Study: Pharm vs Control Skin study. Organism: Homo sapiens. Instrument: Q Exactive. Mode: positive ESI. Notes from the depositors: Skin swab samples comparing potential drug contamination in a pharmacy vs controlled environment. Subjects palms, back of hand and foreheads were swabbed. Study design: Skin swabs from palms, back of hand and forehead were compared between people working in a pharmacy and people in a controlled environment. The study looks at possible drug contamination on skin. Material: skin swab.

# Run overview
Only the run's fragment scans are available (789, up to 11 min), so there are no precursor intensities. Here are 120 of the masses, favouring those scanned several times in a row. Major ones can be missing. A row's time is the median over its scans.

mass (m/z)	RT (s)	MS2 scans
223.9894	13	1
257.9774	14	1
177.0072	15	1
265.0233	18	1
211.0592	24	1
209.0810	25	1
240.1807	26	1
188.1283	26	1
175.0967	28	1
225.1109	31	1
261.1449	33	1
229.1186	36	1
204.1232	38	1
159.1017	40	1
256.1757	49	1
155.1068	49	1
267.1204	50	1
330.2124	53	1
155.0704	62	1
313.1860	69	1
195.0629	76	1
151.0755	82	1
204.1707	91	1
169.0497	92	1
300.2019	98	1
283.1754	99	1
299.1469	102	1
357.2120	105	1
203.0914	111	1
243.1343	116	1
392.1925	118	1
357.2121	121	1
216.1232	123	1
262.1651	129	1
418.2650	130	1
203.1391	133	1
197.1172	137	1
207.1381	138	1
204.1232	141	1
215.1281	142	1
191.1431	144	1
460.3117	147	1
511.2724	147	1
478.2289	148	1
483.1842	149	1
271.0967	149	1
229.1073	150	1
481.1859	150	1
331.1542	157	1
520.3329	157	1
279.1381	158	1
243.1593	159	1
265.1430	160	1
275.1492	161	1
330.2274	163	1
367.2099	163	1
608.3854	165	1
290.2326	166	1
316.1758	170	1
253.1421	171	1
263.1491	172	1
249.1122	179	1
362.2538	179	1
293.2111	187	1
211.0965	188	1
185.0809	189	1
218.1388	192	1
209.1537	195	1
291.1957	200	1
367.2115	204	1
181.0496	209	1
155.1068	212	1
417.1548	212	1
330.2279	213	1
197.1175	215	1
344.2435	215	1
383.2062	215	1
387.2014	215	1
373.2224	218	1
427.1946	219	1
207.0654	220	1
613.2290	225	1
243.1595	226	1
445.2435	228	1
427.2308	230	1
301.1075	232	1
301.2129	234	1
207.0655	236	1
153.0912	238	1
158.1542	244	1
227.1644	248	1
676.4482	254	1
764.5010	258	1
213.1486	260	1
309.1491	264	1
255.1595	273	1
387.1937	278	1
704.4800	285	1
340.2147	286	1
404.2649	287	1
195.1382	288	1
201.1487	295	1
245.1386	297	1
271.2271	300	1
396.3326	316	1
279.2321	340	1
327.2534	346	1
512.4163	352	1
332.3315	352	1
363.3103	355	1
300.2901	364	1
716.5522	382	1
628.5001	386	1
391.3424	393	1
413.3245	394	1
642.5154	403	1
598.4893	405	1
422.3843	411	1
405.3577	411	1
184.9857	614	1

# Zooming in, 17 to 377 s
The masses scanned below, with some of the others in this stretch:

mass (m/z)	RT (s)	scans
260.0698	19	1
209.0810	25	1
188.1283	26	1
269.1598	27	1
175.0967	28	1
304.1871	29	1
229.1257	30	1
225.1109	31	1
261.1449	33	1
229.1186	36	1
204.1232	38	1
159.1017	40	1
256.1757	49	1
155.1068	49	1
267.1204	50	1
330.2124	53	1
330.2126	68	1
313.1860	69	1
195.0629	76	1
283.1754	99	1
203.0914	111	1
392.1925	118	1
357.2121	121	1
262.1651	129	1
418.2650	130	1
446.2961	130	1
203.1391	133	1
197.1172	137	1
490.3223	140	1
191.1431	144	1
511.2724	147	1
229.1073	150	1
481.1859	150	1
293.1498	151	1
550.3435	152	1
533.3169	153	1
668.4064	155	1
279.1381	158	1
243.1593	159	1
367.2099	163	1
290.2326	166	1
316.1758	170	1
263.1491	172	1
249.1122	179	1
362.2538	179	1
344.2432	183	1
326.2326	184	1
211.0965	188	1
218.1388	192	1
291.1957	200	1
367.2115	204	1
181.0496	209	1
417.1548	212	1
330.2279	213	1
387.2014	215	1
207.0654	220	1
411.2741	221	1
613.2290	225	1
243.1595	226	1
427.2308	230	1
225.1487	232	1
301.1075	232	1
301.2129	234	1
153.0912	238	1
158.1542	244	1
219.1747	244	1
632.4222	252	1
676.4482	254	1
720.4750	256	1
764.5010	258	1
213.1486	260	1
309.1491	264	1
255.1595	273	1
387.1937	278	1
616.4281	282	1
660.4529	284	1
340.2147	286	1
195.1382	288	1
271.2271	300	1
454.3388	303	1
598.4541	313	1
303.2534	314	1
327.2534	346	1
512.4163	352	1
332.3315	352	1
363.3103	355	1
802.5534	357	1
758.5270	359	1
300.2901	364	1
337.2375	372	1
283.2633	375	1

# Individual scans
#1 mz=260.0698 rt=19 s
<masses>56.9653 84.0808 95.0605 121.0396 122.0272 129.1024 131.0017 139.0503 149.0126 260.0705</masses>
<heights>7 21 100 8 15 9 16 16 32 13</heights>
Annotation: Tentative composition C9H14N3O4S+. Estimated probability 0.61.
Peaks: 84.0808 C5H10N+; 95.0605 C5H7N2+; 121.0396 C6H5N2O+; 122.0272 C3H8NO2S+; 129.1024 C6H13N2O+; 139.0503 C6H7N2O2+; 260.0705 C9H14N3O4S+ (precursor)
Candidates for C9H13N3O4S [M+H]+, with the chance of each: NC(CSC(CC(=O)O)c1c[nH]cn1)C(=O)O (0.49); something else (0.51)

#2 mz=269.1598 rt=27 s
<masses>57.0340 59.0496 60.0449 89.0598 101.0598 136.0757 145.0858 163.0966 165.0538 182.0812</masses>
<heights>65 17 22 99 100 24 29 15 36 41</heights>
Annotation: Likely formula C11H24O7 ([M+H]+, ion C11H25O7+). Estimated probability 0.99.
Peaks: 57.0340 C3H5O+; 59.0496 C3H7O+; 89.0598 C4H9O2+; 101.0598 C5H9O2+; 145.0858 C7H13O3+; 163.0966 C7H15O4+
Candidates for C11H24O7 [M+H]+, with the chance of each: 1,3-bis[2-(2-hydroxyethoxy)ethoxy]propan-2-ol, OCCOCCOCC(O)COCCOCCO (0.17); OCCOCCOCCOCC(O)COCCO (in silico) (0.05); something else (0.78)

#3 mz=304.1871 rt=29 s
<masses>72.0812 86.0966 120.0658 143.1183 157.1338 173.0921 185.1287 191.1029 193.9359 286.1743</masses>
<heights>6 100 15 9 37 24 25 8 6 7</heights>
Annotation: Likely formula C13H25N3O5 ([M+H]+, ion C13H26N3O5+). Estimated probability 0.98. Likely class: Polypeptides.
Peaks: 72.0812 C4H10N+; 86.0966 C5H12N+; 120.0658 C4H10NO3+; 143.1183 C7H15N2O+; 157.1338 C8H17N2O+; 173.0921 C7H13N2O3+; 185.1287 C9H17N2O2+; 191.1029 C7H15N2O4+

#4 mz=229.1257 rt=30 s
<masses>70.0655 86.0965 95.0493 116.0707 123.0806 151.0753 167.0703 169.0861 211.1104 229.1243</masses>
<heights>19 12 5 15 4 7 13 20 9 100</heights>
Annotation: By mass alone: 123.0806 C8H11O+, 116.0707 C5H10NO2+, 95.0493 C6H7O+, 70.0655 C4H8N+. Often a marker: 70.0655 (proline immonium); isomers are possible.

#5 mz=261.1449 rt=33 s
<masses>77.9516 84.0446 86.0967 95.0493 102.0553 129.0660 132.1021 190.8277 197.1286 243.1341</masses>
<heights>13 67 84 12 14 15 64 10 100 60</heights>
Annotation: Likely formula C11H20N2O5 ([M+H]+, ion C11H21N2O5+). Estimated probability 0.97.
Peaks: 84.0446 C4H6NO+; 86.0967 C5H12N+; 95.0493 C6H7O+; 102.0553 C4H8NO2+; 129.0660 C5H9N2O2+; 132.1021 C6H14NO2+; 197.1286 C10H17N2O2+ loss of CH2O2 + H2O; 243.1341 C11H19N2O4+ loss of H2O
Candidates for C11H20N2O5 [M+H]+, with the chance of each: glutamylisoleucine, CCC(C)C(NC(=O)C(N)CCC(=O)O)C(=O)O (0.43); Glu-Leu, CC(C)CC(NC(=O)C(N)CCC(=O)O)C(=O)O (0.03); gamma-Glu-Ile, CCC(C)C(NC(=O)CCC(N)C(=O)O)C(=O)O (0.03); something else (0.51)

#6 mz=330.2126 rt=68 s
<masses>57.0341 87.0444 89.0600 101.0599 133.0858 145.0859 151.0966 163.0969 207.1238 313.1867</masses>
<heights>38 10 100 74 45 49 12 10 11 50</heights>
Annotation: Likely formula C13H28O8 ([M+NH4]+, ion C13H32NO8+). Estimated probability 1.00. Likely class: Glycerolipids.
Peaks: 57.0341 C3H5O+; 87.0444 C4H7O2+; 89.0600 C4H9O2+; 101.0599 C5H9O2+; 133.0858 C6H13O3+; 145.0859 C7H13O3+; 151.0966 C6H15O4+; 163.0969 C7H15O4+; 313.1867 C13H29O8+ loss of NH3
Candidates for C13H28O8 [M+NH4]+, with the chance of each: OCCOCCOCCOCC(O)COCCOCCO (in silico) (0.16); OCCOCCOCCOCC(CO)OCCOCCO (0.04); pentaerythritol ethoxylate (3/4 EO/OH), OCCOCC(COCCO)(COCCO)COCCO (0.03); something else (0.77)

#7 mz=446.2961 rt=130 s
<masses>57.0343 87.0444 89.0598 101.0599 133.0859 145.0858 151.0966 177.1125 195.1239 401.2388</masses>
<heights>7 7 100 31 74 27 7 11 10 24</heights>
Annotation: Likely formula C19H40O10 ([M+NH4]+, ion C19H44NO10+). Estimated probability 0.96.
Peaks: 57.0343 C3H5O+; 87.0444 C4H7O2+; 89.0598 C4H9O2+; 101.0599 C5H9O2+; 133.0859 C6H13O3+; 145.0858 C7H13O3+; 151.0966 C6H15O4+; 177.1125 C8H17O4+; 195.1239 C8H19O5+; 401.2388 C17H37O10+ loss of C2H7N

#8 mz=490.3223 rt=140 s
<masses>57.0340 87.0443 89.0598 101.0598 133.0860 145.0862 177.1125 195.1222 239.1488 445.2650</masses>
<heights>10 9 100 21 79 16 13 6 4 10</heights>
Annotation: Likely formula C21H44O11 ([M+NH4]+, ion C21H48NO11+). Estimated probability 0.91.
Peaks: 57.0340 C3H5O+; 87.0443 C4H7O2+; 89.0598 C4H9O2+; 101.0598 C5H9O2+; 133.0860 C6H13O3+; 145.0862 C7H13O3+; 177.1125 C8H17O4+; 195.1222 C8H19O5+; 445.2650 C19H41O11+ loss of C2H7N

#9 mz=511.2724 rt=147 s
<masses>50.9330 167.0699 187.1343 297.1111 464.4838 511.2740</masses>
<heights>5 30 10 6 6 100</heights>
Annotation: Likely formula C21H44O12 ([M+Na]+, ion C21H44NaO12+). This ion alone may not settle the call. Estimated probability 0.90.
Peaks: 167.0699 C9H11O3+; 511.2740 C21H44NaO12+ (precursor)

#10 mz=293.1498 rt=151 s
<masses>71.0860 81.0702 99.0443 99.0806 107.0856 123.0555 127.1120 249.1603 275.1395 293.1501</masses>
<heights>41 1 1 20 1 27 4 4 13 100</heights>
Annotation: Tentative composition C15H21N2O4+. Estimated probability 0.87.
Peaks: 71.0860 C5H11+; 99.0806 C6H11O+; 123.0555 C6H7N2O+; 127.1120 C8H15O+; 249.1603 C14H21N2O2+ loss of CO2; 275.1395 C15H19N2O3+ loss of H2O; 293.1501 C15H21N2O4+ (precursor)

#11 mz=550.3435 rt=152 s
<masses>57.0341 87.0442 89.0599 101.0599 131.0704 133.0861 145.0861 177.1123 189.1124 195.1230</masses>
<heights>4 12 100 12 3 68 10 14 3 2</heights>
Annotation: [M+NH4]+ of C23H48O13; a weak lead is OCCOCCOCCOCC(COCCOCCO)(COCCOCCO)COCCOCCO or something close to it. Estimated probability 0.52.
Peaks: 87.0442 C4H7O2+; 89.0599 C4H9O2+; 101.0599 C5H9O2+; 133.0861 C6H13O3+; 145.0861 C7H13O3+; 177.1123 C8H17O4+

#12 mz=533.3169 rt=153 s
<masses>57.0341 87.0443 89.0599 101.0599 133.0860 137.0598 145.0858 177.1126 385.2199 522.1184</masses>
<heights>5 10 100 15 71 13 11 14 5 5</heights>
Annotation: Elutes with scan 11, and together they fit one molecule, C23H48O13, as [M+NH4]+ there and [M+H]+ here. So this ion is probably C23H49O13+.
Peaks: 57.0341 C3H5O+; 87.0443 C4H7O2+; 89.0599 C4H9O2+; 101.0599 C5H9O2+; 133.0860 C6H13O3+; 137.0598 C8H9O2+; 145.0858 C7H13O3+; 177.1126 C8H17O4+

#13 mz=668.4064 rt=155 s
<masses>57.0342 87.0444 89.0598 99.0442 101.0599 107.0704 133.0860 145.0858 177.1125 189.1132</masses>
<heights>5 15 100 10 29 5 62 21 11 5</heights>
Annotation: Likely formula C28H58O16 ([M+NH4]+, ion C28H62NO16+). Estimated probability 0.95.
Peaks: 57.0342 C3H5O+; 87.0444 C4H7O2+; 89.0598 C4H9O2+; 99.0442 C5H7O2+; 101.0599 C5H9O2+; 107.0704 C4H11O3+; 133.0860 C6H13O3+; 145.0858 C7H13O3+; 177.1125 C8H17O4+; 189.1132 C9H17O4+

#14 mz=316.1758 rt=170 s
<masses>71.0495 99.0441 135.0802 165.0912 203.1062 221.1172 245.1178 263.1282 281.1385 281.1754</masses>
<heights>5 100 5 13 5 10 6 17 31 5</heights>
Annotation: Likely formula C15H22O6 ([M+NH4]+, ion C15H26NO6+). Estimated probability 0.97.
Peaks: 71.0495 C4H7O+; 99.0441 C5H7O2+; 135.0802 C9H11O+; 165.0912 C10H13O2+; 203.1062 C13H15O2+; 221.1172 C13H17O3+; 245.1178 C15H17O3+; 263.1282 C15H19O4+ loss of 2 H2O + NH3; 281.1385 C15H21O5+ loss of H2O + NH3

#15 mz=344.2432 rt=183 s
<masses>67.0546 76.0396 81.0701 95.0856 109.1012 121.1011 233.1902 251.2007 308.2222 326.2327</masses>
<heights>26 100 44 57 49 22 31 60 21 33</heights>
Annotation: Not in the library, but it fragments like 3-hydroxyhexadecanoyl glycine (CCCCCCCCCCCCCC(O)CC(=O)NCC(=O)O) offset by +13.9793 = +O -H2. So [M+H]+ of C18H33NO5. The link is tentative.
Peaks: 67.0546 C5H7+; 76.0396 C2H6NO2+; 81.0701 C6H9+; 95.0856 C7H11+; 109.1012 C8H13+; 121.1011 C9H13+; 233.1902 C16H25O+; 251.2007 C16H27O2+ loss of C2H7NO3; 326.2327 C18H32NO4+ loss of H2O

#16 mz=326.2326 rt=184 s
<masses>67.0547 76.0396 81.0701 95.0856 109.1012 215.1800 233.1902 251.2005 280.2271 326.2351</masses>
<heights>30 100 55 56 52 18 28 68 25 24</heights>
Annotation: Appears at about the same time as scan 15, and together they fit one molecule, C18H33NO5, as [M+H]+ there and [M+H-H2O]+ here. The ion is then C18H32NO4+.
Peaks: 67.0547 C5H7+; 76.0396 C2H6NO2+; 81.0701 C6H9+; 95.0856 C7H11+; 109.1012 C8H13+; 215.1800 C16H23+; 233.1902 C16H25O+ loss of C2H7NO3; 251.2005 C16H27O2+ loss of C2H5NO2; 280.2271 C17H30NO2+ loss of CH2O2; 326.2351 C18H32NO4+ (precursor)

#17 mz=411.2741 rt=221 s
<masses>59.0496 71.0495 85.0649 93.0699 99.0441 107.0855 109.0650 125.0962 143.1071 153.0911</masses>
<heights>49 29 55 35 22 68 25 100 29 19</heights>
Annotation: Composition C23H39O6+; not identified further. Estimated probability 1.00.
Peaks: 59.0496 C3H7O+; 71.0495 C4H7O+; 85.0649 C5H9O+; 93.0699 C7H9+; 99.0441 C5H7O2+; 107.0855 C8H11+; 109.0650 C7H9O+; 125.0962 C8H13O+; 143.1071 C8H15O2+; 153.0911 C9H13O2+

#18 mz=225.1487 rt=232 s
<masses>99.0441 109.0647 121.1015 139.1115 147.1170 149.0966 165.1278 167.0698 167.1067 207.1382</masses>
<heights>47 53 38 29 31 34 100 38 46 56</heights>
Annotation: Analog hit: 2-(6-hydroxy-6-methyloctyl)-2H-furan-5-one | CCC(C)(O)CCCCCC1C=CC(=O)O1 | [M+H-H2O]+ | delta +15.9949 | +O. Ion formula C13H21O3+. The scaffold is a hypothesis.
Peaks: 99.0441 C5H7O2+; 109.0647 C7H9O+; 121.1015 C9H13+; 139.1115 C9H15O+ loss of C4H6O2; 147.1170 C11H15+ loss of C2H6O3; 149.0966 C10H13O+ loss of C3H8O2; 165.1278 C11H17O+ loss of C2H4O2; 167.1067 C10H15O2+ loss of C3H6O; 207.1382 C13H19O2+ loss of H2O

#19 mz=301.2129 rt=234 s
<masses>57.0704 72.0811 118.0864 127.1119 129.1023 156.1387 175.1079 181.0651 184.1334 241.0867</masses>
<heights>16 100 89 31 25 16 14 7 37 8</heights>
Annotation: Likely formula C15H28N2O4 ([M+H]+, ion C15H29N2O4+). Estimated probability 0.99.
Peaks: 57.0704 C4H9+; 72.0811 C4H10N+; 118.0864 C5H12NO2+; 127.1119 C8H15O+; 129.1023 C6H13N2O+; 156.1387 C9H18NO+; 175.1079 C7H15N2O3+; 184.1334 C10H18NO2+
Candidates for C15H28N2O4 [M+H]+, with the chance of each: CCCCCCCC(=O)NCC(=O)NC(C(=O)O)C(C)C (in silico) (0.20); something else (0.80)

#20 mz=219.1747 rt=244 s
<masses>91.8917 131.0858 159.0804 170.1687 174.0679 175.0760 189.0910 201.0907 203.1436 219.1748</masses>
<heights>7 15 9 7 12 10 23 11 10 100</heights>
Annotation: Tentative composition C15H23O+.

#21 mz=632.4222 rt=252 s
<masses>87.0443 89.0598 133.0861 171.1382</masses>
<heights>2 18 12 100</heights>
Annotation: Likely formula C29H58O13 ([M+NH4]+, ion C29H62NO13+). Estimated probability 0.99. Likely class: Glycerolipids.
Peaks: 89.0598 C4H9O2+; 133.0861 C6H13O3+; 171.1382 C10H19O2+
Candidates for C29H58O13 [M+NH4]+, with the chance of each: CCCCCCCC(=O)OCCOCCOCCOCCOCCOCC(O)COCCOCCOCCOCCO (in silico) (0.09); CCCCCCCC(=O)OCCOCCOCCOCCOCCOCCOCCOCCOCCOCC(O)CO (in silico) (0.06); something else (0.85)

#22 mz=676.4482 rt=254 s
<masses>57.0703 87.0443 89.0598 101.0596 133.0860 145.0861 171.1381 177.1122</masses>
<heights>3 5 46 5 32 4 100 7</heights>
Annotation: Likely formula C31H62O14 ([M+NH4]+, ion C31H66NO14+). Estimated probability 0.99. Likely class: Glycerolipids.
Peaks: 87.0443 C4H7O2+; 89.0598 C4H9O2+; 101.0596 C5H9O2+; 133.0860 C6H13O3+; 171.1381 C10H19O2+; 177.1122 C8H17O4+
Candidates for C31H62O14 [M+NH4]+, with the chance of each: CCCCCCCC(=O)OCCOCCOCCOCCOCCOCCOCC(O)COCCOCCOCCOCCO (in silico) (0.11); CCCCCCCC(=O)OCCOCCOCCOCCOCCOCCOCCOCCOCCOCCOCC(O)CO (in silico) (0.04); CCCCCCCC(=O)OCCOCCOCCOCCOCCOCCOCCOCC(O)COCCOCCOCCO (in silico) (0.03); something else (0.82)

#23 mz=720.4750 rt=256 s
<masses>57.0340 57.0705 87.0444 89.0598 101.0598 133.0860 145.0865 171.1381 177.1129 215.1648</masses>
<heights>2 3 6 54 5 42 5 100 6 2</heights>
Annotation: Likely formula C33H66O15 ([M+NH4]+, ion C33H70NO15+). Estimated probability 0.99.
Peaks: 87.0444 C4H7O2+; 89.0598 C4H9O2+; 101.0598 C5H9O2+; 133.0860 C6H13O3+; 145.0865 C7H13O3+; 171.1381 C10H19O2+; 177.1129 C8H17O4+
Candidates for C33H66O15 [M+NH4]+, with the chance of each: CCCCCCCC(=O)OCCOCCOCCOCCOCCOCCOCCOCC(O)COCCOCCOCCOCCO (in silico) (0.07); CCCCCCCC(=O)OCCOCC(O)COCCOCCOCCOCCOCCOCCOCCOCCOCCOCCO (in silico) (0.05); CCCCCCCC(=O)OCCOCCOCCOCCOCCOCCOCCOCCOCCOCCOCCOCC(O)CO (in silico) (0.03); something else (0.85)

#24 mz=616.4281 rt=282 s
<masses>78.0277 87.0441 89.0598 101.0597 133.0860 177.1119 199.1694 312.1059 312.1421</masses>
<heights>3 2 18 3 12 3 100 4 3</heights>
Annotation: Likely formula C29H58O12 ([M+NH4]+, ion C29H62NO12+). Estimated probability 0.92.
Peaks: 89.0598 C4H9O2+; 133.0860 C6H13O3+; 199.1694 C12H23O2+

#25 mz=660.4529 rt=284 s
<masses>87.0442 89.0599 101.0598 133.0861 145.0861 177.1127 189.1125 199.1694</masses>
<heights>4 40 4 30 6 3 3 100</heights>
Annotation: Likely formula C31H62O13 ([M+NH4]+, ion C31H66NO13+). Estimated probability 0.99.
Peaks: 87.0442 C4H7O2+; 89.0599 C4H9O2+; 133.0861 C6H13O3+; 145.0861 C7H13O3+; 199.1694 C12H23O2+

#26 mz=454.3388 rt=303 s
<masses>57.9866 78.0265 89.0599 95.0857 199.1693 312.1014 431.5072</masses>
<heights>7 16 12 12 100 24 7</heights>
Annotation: By mass alone: 95.0857 C7H11+, 89.0599 C4H9O2+.

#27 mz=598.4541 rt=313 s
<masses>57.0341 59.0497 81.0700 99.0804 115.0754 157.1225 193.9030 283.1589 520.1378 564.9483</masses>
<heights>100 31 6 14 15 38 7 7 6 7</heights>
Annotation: Likely formula C30H60O10 ([M+NH4]+, ion C30H64NO10+). Estimated probability 0.93.
Peaks: 57.0341 C3H5O+; 59.0497 C3H7O+; 81.0700 C6H9+; 99.0804 C6H11O+; 115.0754 C6H11O2+; 157.1225 C9H17O2+
Candidates for C30H60O10 [M+NH4]+, with the chance of each: C=CCOCC(C)OCC(C)OCC(C)OCC(C)OCC(C)OCC(C)OCC(C)OCC(C)OCC(C)O (in silico) (0.18); C=CCOC(C)COC(C)COC(C)COC(C)COC(C)COC(C)COC(C)COC(C)COC(C)CO (in silico) (0.05); something else (0.77)

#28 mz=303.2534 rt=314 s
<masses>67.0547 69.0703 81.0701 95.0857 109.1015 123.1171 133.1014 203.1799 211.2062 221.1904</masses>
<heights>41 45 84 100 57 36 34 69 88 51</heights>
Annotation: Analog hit: FA 18:1;O2 | [M+H]+ | delta -12.0000 | -C. Likely C17H34O4, observed as [M+H]+. The scaffold is a hypothesis.
Peaks: 67.0547 C5H7+; 69.0703 C5H9+; 81.0701 C6H9+; 95.0857 C7H11+; 109.1015 C8H13+; 123.1171 C9H15+; 133.1014 C10H13+

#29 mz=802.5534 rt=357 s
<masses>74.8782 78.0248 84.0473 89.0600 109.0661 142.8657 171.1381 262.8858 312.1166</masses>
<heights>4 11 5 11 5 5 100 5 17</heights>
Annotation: By mass alone: 171.1381 C10H19O2+, 89.0600 C4H9O2+.

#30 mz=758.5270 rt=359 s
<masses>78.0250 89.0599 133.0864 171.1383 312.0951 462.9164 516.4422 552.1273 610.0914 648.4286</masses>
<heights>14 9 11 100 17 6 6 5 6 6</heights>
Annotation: By mass alone: 171.1383 C10H19O2+, 133.0864 C6H13O3+, 89.0599 C4H9O2+.

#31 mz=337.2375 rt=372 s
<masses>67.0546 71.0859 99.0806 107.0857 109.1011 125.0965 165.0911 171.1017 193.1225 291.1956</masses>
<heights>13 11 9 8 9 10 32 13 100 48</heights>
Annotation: Composition C20H33O4+; not identified further. Estimated probability 0.99. Likely class: Fatty Acyls.
Peaks: 67.0546 C5H7+; 71.0859 C5H11+; 99.0806 C6H11O+; 107.0857 C8H11+; 109.1011 C8H13+; 125.0965 C8H13O+; 165.0911 C10H13O2+; 171.1017 C9H15O3+; 193.1225 C12H17O2+; 291.1956 C18H27O3+ loss of C2H6O

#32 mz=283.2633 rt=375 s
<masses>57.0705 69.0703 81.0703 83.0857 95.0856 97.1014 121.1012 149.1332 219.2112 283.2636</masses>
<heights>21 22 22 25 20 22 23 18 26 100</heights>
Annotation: Composition C18H35O2+; not identified further. Estimated probability 1.00. Likely class: Fatty Acyls.
Peaks: 57.0705 C4H9+; 69.0703 C5H9+; 81.0703 C6H9+; 83.0857 C6H11+; 95.0856 C7H11+; 97.1014 C7H13+; 121.1012 C9H13+; 149.1332 C11H17+; 219.2112 C16H27+; 283.2636 C18H35O2+ (precursor)

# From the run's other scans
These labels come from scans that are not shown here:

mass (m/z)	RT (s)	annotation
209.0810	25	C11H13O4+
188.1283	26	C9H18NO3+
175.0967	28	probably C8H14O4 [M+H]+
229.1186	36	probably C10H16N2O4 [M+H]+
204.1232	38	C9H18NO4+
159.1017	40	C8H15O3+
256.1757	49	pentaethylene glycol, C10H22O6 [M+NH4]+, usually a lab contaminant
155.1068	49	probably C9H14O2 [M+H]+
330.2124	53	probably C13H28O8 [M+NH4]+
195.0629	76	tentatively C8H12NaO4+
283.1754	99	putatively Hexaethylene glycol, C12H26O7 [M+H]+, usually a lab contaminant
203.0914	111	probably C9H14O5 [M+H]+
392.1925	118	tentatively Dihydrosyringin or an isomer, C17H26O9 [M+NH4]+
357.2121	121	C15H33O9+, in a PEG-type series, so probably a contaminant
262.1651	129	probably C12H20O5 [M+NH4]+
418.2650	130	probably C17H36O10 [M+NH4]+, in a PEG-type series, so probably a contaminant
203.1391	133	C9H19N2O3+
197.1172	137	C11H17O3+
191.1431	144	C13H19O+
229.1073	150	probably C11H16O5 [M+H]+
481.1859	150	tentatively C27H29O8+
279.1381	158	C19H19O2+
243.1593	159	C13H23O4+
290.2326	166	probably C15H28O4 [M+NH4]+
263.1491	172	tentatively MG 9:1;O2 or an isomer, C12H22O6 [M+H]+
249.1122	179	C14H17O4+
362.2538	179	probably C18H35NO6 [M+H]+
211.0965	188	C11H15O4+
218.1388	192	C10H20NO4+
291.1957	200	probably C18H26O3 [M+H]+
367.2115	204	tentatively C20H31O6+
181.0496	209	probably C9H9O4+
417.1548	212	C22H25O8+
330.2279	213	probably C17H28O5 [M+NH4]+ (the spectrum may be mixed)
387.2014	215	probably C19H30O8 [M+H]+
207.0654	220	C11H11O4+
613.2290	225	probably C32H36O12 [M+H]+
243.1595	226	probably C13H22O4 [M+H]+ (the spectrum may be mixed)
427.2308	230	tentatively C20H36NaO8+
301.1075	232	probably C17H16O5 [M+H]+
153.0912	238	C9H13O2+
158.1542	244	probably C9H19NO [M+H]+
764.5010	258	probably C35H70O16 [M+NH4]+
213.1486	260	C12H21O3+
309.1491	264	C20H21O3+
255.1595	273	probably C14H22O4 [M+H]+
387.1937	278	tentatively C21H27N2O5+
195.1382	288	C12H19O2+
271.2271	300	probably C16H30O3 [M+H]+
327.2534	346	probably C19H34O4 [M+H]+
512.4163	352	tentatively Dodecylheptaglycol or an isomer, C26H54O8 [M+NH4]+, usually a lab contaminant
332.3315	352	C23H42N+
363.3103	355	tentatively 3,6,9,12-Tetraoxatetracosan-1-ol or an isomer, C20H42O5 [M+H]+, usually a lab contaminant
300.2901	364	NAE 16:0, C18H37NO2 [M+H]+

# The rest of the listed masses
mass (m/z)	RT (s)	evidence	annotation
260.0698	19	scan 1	tentatively C9H14N3O4S+
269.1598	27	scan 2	probably C11H24O7 [M+H]+
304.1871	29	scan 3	probably C13H25N3O5 [M+H]+
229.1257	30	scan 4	not assigned
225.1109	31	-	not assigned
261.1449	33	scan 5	probably C11H20N2O5 [M+H]+
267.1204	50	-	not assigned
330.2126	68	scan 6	probably C13H28O8 [M+NH4]+
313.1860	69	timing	probably [M+H]+ of the molecule that gives 330.2126 (C13H28O8)
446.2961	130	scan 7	probably C19H40O10 [M+NH4]+
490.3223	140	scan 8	probably C21H44O11 [M+NH4]+
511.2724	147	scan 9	probably C21H44O12 [M+Na]+
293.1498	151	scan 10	tentatively C15H21N2O4+
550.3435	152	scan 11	tentatively OCCOCCOCCOCC(COCCOCCO)(COCCOCCO)COCCOCCO or an isomer, C23H48O13 [M+NH4]+, usually a lab contaminant
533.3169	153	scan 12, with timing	probably [M+H]+ of the molecule that gives 550.3435 (tentatively OCCOCCOCCOCC(COCCOCCO)(COCCOCCO)COCCOCCO or an isomer), usually a lab contaminant
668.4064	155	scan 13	probably C28H58O16 [M+NH4]+
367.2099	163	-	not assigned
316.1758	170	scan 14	probably C15H22O6 [M+NH4]+
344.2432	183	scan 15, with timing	probably [M+H-H2O]+ of the molecule that gives 362.2538 (C18H35NO6)
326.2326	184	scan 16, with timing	probably [M+H-2H2O]+ of the molecule that gives 362.2538 (C18H35NO6)
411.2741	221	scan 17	C23H39O6+
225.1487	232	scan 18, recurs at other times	C13H21O3+ (perhaps background, or a peak's tail)
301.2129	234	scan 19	probably C15H28N2O4 [M+H]+
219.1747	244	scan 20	tentatively C15H23O+
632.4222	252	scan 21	probably C29H58O13 [M+NH4]+
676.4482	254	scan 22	probably C31H62O14 [M+NH4]+
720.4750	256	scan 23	probably C33H66O15 [M+NH4]+
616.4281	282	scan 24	probably C29H58O12 [M+NH4]+
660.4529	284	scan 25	probably C31H62O13 [M+NH4]+
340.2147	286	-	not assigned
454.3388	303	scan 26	not assigned
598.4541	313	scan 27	probably C30H60O10 [M+NH4]+
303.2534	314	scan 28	probably C17H34O4 [M+H]+
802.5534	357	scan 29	not assigned
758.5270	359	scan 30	not assigned
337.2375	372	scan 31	C20H33O4+
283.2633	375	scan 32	C18H35O2+

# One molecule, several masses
- At 68 s, 2 masses probably come from one molecule, C13H28O8: 330.2126 [M+NH4]+ and 313.1860 [M+H]+.
- At 152 s, 2 masses probably come from one molecule, tentatively OCCOCCOCCOCC(COCCOCCO)(COCCOCCO)COCCOCCO or an isomer (C23H48O13), usually a lab contaminant: 550.3435 [M+NH4]+ and 533.3169 [M+H]+.
- At 179 s, 3 masses probably come from one molecule, C18H35NO6: 362.2538 [M+H]+, 344.2432 [M+H-H2O]+ and 326.2326 [M+H-2H2O]+.